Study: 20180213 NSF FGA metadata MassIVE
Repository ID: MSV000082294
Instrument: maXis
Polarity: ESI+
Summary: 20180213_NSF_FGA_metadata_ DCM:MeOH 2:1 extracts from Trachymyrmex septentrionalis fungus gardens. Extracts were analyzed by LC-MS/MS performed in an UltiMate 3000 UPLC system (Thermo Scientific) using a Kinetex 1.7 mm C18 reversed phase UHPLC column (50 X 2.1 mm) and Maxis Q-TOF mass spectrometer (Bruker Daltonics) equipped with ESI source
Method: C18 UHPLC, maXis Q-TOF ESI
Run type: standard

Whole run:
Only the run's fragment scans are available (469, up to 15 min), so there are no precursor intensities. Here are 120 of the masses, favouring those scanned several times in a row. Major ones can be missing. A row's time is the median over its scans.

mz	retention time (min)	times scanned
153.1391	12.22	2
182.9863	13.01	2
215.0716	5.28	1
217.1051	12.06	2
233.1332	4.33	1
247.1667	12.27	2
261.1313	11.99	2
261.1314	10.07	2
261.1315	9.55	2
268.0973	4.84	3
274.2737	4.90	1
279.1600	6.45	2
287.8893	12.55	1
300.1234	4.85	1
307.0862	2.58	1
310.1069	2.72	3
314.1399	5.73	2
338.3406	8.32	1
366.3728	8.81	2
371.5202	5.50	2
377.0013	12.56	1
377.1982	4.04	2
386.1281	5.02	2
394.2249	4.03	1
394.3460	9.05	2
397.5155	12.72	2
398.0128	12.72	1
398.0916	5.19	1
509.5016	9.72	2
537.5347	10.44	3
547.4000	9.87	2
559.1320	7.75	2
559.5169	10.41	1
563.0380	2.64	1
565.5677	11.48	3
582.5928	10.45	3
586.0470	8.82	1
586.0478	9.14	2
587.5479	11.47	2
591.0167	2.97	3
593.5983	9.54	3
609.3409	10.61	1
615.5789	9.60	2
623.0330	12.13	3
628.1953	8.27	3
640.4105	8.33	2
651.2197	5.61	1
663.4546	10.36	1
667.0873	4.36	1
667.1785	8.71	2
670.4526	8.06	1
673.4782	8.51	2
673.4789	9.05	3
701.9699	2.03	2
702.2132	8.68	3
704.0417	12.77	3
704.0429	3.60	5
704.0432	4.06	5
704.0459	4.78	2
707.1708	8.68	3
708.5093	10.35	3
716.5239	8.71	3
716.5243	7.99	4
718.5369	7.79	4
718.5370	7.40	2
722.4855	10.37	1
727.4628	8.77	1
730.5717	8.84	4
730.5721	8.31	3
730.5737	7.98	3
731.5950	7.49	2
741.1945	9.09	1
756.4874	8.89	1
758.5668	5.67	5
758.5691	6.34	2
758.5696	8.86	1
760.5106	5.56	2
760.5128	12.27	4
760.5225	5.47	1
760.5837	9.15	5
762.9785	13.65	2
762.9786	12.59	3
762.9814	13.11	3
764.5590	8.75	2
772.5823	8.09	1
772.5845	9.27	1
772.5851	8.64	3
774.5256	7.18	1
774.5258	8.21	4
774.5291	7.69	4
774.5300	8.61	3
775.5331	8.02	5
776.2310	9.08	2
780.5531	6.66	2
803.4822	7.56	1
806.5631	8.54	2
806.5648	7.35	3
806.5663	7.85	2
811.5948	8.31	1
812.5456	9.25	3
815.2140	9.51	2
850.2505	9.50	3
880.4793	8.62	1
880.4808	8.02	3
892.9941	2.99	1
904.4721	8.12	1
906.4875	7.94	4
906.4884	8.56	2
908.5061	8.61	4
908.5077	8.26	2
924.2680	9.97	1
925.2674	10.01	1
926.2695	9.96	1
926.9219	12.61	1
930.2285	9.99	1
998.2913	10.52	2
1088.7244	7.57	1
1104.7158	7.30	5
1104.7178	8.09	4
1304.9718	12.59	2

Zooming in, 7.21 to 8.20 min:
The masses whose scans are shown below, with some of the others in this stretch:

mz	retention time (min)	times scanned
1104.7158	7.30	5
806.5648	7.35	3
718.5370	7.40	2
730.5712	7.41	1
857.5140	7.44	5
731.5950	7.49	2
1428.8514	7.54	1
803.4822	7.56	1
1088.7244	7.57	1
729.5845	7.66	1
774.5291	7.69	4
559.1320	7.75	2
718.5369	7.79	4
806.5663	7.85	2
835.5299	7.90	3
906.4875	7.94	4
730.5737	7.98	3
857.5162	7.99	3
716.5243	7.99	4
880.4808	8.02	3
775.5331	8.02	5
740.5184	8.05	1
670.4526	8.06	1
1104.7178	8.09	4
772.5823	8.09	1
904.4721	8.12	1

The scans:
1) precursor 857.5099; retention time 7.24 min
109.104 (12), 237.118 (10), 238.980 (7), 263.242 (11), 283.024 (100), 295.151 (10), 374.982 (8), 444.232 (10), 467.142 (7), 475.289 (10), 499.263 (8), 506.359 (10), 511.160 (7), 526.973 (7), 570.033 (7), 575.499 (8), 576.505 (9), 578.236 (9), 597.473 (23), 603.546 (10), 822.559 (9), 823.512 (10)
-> Tentatively the lipid PI 34:2 (C43H79O13P, [M+Na]+). Confidence 0.64.
Annotated peaks:
- 511.160 = C20H32O13P+
- 295.151 = C14H24NaO5+

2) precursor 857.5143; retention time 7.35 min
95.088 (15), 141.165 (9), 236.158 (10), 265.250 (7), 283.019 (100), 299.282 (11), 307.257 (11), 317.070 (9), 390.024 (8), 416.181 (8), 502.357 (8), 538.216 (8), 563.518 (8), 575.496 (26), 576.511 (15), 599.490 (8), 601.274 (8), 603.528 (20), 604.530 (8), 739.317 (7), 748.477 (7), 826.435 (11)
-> C43H79NaO13P+; most likely C43H79O13P as [M+Na]+. No structure assigned. Confidence 0.74. Likely class: Glycerophospholipids.
Annotated peaks:
- 601.274 = C27H47NaO11P+

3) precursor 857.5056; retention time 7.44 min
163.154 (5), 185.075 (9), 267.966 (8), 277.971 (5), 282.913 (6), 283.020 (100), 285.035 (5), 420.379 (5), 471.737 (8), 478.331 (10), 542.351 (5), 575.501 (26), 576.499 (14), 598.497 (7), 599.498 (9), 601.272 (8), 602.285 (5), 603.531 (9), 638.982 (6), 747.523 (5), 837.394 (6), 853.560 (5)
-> C43H79NaO13P+; most likely C43H79O13P as [M+Na]+. No structure assigned. A better scan would help confirm this. Confidence 0.76.
Annotated peaks:
- 601.272 = C27H47NaO11P+

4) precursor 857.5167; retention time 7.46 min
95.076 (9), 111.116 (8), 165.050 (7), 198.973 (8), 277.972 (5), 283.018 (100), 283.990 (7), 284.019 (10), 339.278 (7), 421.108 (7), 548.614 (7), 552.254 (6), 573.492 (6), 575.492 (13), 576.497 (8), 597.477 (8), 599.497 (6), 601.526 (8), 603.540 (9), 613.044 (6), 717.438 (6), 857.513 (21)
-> Best ion formula, uncertain: C43H79NaO13P+. Confidence 0.57.
Annotated peaks:
- 857.513 = C43H79NaO13P+ precursor
- 111.116 = C8H15+

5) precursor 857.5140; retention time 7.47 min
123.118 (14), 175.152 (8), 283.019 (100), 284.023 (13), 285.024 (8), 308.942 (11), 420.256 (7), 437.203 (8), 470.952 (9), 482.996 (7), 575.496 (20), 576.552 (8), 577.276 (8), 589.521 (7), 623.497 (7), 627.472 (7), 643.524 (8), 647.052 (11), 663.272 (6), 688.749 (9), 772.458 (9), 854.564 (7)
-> C43H79NaO13P+; most likely C43H79O13P as [M+Na]+. No structure assigned. Confidence 0.81. Likely class: Glycerophospholipids.
Annotated peaks:
- 589.521 = C38H69O4+

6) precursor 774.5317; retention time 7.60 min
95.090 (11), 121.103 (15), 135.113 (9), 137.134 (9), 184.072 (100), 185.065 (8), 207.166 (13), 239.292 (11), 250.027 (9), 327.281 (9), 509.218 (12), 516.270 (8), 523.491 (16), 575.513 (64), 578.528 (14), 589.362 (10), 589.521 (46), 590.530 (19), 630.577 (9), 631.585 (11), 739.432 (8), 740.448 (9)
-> Best ion formula, uncertain: C41H77NO10P+. Confidence 0.61.
Annotated peaks:
- 589.521 = C38H69O4+ loss of C3H8NO6P
- 575.513 = C34H72O4P+ loss of C7H5NO6
- 523.491 = C37H63O+
- 516.270 = C25H43NO8P+
- 185.065 = C5H13O7+
- 184.072 = C5H15NO4P+
- 137.134 = C10H17+

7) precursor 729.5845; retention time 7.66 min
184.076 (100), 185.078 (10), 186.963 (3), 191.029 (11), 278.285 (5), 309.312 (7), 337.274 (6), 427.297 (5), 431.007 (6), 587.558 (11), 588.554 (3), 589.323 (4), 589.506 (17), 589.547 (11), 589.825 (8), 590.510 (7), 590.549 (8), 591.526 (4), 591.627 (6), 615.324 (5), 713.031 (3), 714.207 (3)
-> Tentatively the lipid SM 36:2;O2 (C41H81N2O6P, [M+H]+). Confidence 0.53.
Annotated peaks:
- 590.549 = C38H72NO3+ loss of C3H10NO3P
- 427.297 = C24H44O4P+
- 278.285 = C19H36N+
- 184.076 = C12H10NO+

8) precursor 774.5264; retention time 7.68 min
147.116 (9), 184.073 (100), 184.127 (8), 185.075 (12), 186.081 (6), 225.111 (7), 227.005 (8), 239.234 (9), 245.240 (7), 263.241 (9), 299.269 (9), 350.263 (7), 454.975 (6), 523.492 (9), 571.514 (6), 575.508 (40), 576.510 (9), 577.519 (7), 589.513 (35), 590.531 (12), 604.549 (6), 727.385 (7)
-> PS 35:2, C41H76NO10P, [M+H]+; phosphatidylserine by its class-specific fragments.
Annotated peaks:
- 604.549 = C35H74NO6+ loss of C6H3O4P
- 590.531 = C34H72NO6+ loss of C7H5O4P
- 577.519 = C37H69O4+ loss of C4H8NO6P
- 225.111 = C12H17O4+
- 147.116 = C11H15+

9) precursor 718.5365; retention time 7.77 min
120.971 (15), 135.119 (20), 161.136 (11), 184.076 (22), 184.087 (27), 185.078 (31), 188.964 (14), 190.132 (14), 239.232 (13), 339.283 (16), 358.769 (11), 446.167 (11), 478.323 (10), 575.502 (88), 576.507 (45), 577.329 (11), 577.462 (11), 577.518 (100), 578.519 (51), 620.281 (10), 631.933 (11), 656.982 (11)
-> Ion formula C39H77NO8P+; adduct and structure open. Confidence 0.99. Likely class: Glycerophospholipids.
Annotated peaks:
- 577.518 = C37H69O4+ loss of C2H8NO4P
- 576.507 = C33H71NO4P+ loss of C6H6O4
- 575.502 = C37H67O4+
- 184.076 = C12H10NO+

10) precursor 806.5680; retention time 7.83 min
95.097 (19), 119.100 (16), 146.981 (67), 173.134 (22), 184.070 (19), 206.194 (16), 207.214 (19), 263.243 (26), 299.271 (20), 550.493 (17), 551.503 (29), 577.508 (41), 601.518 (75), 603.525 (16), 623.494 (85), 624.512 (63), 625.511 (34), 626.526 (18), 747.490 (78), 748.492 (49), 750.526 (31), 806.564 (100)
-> Probably PC 38:6, C46H80NO8P, as [M+H]+. Confidence 0.74.
Annotated peaks:
- 806.564 = C46H81NO8P+ precursor
- 748.492 = C42H71NO8P+ loss of C4H10
- 747.490 = C43H72O8P+ loss of C3H9N
- 601.518 = C39H69O4+
- 551.503 = C35H67O4+
- 299.271 = C22H35+
- 173.134 = C13H17+

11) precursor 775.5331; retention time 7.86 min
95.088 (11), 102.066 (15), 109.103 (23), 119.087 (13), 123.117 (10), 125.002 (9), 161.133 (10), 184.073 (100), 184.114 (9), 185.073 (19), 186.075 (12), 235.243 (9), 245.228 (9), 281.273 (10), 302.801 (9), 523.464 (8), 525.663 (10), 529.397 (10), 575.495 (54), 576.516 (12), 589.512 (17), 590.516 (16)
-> Tentatively the lipid PS 35:2 (C41H76NO10P, [M+H]+). The selected precursor is its M+1 isotope peak. Confidence 0.63.

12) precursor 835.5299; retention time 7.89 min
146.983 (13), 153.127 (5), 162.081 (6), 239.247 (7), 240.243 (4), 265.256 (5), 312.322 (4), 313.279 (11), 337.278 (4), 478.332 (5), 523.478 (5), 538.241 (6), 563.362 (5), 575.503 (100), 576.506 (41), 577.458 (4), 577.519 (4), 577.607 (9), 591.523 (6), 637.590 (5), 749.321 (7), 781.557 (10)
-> C43H80O13P+; most likely C43H79O13P as [M+H]+. No structure assigned. Confidence 0.84. Likely class: Glycerophospholipids.
Annotated peaks:
- 577.519 = C37H69O4+
- 577.458 = C32H66O6P+
- 575.503 = C37H67O4+
- 153.127 = C10H17O+
- 146.983 = C4H4O4P+

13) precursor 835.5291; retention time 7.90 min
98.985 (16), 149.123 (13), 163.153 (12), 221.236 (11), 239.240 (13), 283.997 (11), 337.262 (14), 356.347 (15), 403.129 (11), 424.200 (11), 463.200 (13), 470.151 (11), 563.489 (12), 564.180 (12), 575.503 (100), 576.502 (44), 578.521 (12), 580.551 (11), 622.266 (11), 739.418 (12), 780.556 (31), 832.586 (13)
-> Best ion formula, uncertain: C43H80O13P+. Confidence 0.57.
Annotated peaks:
- 575.503 = C37H67O4+
- 563.489 = C32H67O7+
- 98.985 = H4O4P+

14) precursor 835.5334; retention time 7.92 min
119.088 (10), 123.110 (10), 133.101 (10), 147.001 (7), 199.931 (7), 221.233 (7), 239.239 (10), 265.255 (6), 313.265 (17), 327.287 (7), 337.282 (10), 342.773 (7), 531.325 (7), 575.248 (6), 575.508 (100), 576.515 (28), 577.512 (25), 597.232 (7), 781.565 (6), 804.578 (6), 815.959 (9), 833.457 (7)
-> Best ion formula, uncertain: C43H80O13P+.

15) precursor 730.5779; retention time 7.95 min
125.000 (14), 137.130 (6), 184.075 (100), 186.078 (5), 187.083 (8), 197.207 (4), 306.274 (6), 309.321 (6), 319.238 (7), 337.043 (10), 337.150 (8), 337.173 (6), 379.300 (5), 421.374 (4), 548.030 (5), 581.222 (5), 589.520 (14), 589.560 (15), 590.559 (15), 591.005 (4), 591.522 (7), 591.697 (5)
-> Best ion formula, uncertain: C41H81NO7P+. A better scan would help confirm this. Confidence 0.80.
Annotated peaks:
- 590.559 = C35H77NO3P+ loss of C6H4O4
- 589.520 = C38H69O4+
- 379.300 = C27H39O+
- 319.238 = C17H36O3P+
- 184.075 = C12H10NO+
- 125.000 = C2H6O4P+

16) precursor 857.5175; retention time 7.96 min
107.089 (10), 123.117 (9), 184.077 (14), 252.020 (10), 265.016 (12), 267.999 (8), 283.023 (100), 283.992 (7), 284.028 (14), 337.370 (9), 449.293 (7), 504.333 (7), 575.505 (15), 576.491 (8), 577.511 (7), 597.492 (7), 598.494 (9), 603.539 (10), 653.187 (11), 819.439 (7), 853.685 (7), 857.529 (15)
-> Best ion formula, uncertain: C43H79NaO13P+. Confidence 0.57.
Annotated peaks:
- 597.492 = C34H71NaO4P+
- 575.505 = C37H67O4+
- 123.117 = C9H15+

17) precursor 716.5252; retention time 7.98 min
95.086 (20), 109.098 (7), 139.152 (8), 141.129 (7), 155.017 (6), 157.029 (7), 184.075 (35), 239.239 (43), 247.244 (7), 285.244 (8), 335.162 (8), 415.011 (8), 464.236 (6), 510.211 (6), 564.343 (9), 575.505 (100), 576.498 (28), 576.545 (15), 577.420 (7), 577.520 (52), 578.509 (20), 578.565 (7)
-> Best ion formula, uncertain: C39H75NO8P+. Confidence 0.81.
Annotated peaks:
- 577.520 = C37H69O4+ loss of C2H6NO4P
- 577.420 = C31H62O7P+ loss of C8H13NO
- 576.498 = C36H66NO4+ loss of C3H9O4P
- 575.505 = C37H67O4+ loss of C2H8NO4P
- 184.075 = C12H10NO+
- 95.086 = C7H11+

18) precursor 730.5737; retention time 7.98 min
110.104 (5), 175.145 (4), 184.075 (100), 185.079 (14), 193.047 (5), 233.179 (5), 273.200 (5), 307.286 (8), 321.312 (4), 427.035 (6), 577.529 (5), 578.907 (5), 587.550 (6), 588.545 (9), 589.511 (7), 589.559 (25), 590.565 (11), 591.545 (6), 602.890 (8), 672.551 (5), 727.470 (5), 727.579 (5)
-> Best ion formula, uncertain: C41H81NO7P+. Confidence 0.81. Likely class: Glycerophospholipids.
Annotated peaks:
- 591.545 = C35H76O4P+ loss of C6H5NO3
- 588.545 = C35H75NO3P+ loss of C6H6O4
- 587.550 = C36H76O3P+ loss of C5H5NO4
- 577.529 = C34H74O4P+ loss of C7H7NO3
- 321.312 = C22H41O+
- 184.075 = C12H10NO+

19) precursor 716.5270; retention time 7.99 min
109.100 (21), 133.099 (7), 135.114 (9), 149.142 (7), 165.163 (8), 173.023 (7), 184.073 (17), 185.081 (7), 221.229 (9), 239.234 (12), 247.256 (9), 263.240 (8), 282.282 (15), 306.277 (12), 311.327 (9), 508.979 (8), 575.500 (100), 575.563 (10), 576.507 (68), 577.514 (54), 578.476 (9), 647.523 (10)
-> Ion formula C39H75NO8P+; adduct and structure open. Confidence 0.96. Likely class: Glycerophospholipids. A better scan would help confirm this.
Annotated peaks:
- 578.476 = C35H64NO5+ loss of C4H11O3P
- 576.507 = C33H71NO4P+ loss of C6H4O4
- 575.500 = C37H67O4+ loss of C2H8NO4P
- 306.277 = C20H36NO+
- 185.081 = C9H13O4+
- 184.073 = C5H15NO4P+
- 165.163 = C12H21+
- 109.100 = C8H13+

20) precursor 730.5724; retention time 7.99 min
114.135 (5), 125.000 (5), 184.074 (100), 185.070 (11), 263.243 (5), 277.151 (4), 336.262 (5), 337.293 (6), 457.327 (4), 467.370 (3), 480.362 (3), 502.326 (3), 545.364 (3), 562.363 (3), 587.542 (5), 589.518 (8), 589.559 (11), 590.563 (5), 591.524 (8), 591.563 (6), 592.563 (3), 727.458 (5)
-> Best ion formula, uncertain: C41H81NO7P+. Confidence 0.81.
Annotated peaks:
- 589.559 = C39H73O3+ loss of C2H8NO4P
- 589.518 = C38H69O4+
- 587.542 = C39H71O3+
- 457.327 = C22H50O7P+
- 125.000 = C2H6O4P+

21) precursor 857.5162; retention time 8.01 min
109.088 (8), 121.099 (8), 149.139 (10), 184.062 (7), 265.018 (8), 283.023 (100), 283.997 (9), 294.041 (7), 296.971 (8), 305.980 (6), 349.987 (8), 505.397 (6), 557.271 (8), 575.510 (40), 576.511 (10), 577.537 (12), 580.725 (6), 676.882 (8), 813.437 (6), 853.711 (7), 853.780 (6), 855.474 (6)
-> C43H79NaO13P+; most likely C43H79O13P as [M+Na]+. No structure assigned. Confidence 0.74. Likely class: Glycerophospholipids.
Annotated peaks:
- 577.537 = C41H69O+

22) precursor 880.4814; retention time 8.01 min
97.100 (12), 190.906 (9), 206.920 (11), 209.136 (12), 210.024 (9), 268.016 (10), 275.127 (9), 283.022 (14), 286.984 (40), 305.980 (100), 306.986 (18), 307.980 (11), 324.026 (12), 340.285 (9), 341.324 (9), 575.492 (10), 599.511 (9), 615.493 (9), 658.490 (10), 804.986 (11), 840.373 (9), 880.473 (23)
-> Low-mass fragments fit 97.100 C7H13+.

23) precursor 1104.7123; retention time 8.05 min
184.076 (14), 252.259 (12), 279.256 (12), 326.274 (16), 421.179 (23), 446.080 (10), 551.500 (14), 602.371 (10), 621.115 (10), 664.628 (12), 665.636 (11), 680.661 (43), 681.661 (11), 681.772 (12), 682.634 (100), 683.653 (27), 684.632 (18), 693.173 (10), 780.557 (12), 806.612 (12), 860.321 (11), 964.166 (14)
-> Best ion formula, uncertain: C54H107NO19P+. A better scan would help confirm this. Confidence 0.70.
Annotated peaks:
- 683.653 = C43H87O5+
- 682.634 = C42H84NO5+
- 184.076 = C12H10NO+
Chance of each structure for C54H106NO19P [M+H]+:
- MIPC-D (C24), CCCCCCCCCCCCCCCCCCCCCC(O)C(O)C(=O)NC(COP(=O)(O)OC1C(O)C(O)C(O)C(O)C1OC1OC(CO)C(O)C(O)C1O)C(O)C(O)CCCCCCCCCCCCCC 0.20
- something else 0.80

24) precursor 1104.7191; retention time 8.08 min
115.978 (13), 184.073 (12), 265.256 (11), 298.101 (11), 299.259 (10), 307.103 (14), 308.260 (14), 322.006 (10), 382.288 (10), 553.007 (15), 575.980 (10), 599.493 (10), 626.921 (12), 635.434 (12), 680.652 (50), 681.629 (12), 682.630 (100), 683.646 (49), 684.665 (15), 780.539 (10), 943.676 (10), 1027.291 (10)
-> Best ion formula, uncertain: C54H107NO19P+. A better scan would help confirm this. Confidence 0.70.
Annotated peaks:
- 684.665 = C46H86NO2+
- 683.646 = C43H88O3P+
- 681.629 = C43H86O3P+
- 680.652 = C43H86NO4+
- 635.434 = C33H63O11+
- 308.260 = C19H34NO2+
- 307.103 = C12H19O9+
- 184.073 = C5H15NO4P+
Chance of each structure for C54H106NO19P [M+H]+:
- MIPC-D (C24), CCCCCCCCCCCCCCCCCCCCCC(O)C(O)C(=O)NC(COP(=O)(O)OC1C(O)C(O)C(O)C(O)C1OC1OC(CO)C(O)C(O)C1O)C(O)C(O)CCCCCCCCCCCCCC 0.20
- something else 0.80

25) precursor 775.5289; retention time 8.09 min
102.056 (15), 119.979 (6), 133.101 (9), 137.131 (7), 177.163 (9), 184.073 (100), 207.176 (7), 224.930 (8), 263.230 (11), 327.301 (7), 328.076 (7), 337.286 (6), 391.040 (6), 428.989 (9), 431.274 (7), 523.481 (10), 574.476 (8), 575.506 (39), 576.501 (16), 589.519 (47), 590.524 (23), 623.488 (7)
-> Low-mass fragments fit 133.101 C10H13+, 102.056 C4H8NO2+.

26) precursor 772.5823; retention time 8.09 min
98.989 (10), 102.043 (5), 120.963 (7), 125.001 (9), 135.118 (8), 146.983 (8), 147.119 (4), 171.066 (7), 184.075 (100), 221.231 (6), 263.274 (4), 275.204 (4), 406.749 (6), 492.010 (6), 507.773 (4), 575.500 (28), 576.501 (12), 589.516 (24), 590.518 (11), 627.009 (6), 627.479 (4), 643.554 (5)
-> C43H83NO8P+; most likely C43H82NO8P as [M+H]+. No structure assigned. Confidence 0.90.
Annotated peaks:
- 589.516 = C38H69O4+ loss of C5H14NO4P
- 575.500 = C37H67O4+ loss of C6H16NO4P
- 184.075 = C12H10NO+
- 146.983 = C4H4O4P+
- 135.118 = C10H15+
- 125.001 = C2H6O4P+

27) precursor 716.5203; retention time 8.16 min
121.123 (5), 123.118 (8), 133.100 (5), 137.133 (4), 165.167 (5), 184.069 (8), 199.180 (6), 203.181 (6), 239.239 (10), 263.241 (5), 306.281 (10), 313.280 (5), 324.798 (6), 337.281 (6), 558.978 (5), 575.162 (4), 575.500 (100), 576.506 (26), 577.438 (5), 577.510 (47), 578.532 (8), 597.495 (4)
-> Ion formula C39H75NO8P+; adduct and structure open. Confidence 1.00. Likely class: Glycerophospholipids.
Annotated peaks:
- 575.500 = C37H67O4+ loss of C2H8NO4P
- 306.281 = C20H36NO+
- 137.133 = C10H17+
- 133.100 = C10H13+
- 123.118 = C9H15+

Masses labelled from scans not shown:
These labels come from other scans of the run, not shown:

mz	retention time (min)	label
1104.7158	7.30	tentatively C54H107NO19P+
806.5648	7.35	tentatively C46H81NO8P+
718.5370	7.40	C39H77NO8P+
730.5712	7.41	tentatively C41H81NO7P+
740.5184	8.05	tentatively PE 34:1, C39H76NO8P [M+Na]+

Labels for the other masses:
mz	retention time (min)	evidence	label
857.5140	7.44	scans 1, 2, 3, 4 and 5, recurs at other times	tentatively PI 34:2, C43H79O13P [M+Na]+ (perhaps background, or a peak's tail)
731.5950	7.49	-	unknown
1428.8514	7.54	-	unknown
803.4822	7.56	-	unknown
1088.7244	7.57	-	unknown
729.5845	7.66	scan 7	tentatively SM 36:2;O2, C41H81N2O6P [M+H]+
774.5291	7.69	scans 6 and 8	PS 35:2, C41H76NO10P [M+H]+
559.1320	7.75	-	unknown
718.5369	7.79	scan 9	C39H77NO8P+
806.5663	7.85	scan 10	likely PC 38:6, C46H80NO8P [M+H]+
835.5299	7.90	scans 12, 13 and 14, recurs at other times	probably C43H79O13P [M+H]+ (perhaps background, or a peak's tail)
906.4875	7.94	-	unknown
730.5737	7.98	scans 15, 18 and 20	tentatively C41H81NO7P+
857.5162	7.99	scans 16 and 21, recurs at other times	probably C43H79O13P [M+Na]+ (perhaps background, or a peak's tail)
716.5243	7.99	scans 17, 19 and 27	tentatively C39H75NO8P+
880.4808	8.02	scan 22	unknown
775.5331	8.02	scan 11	perhaps an isotope peak of C41H77NO10P+
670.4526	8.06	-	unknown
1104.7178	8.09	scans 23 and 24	tentatively C54H107NO19P+
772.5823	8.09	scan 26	probably C43H82NO8P [M+H]+
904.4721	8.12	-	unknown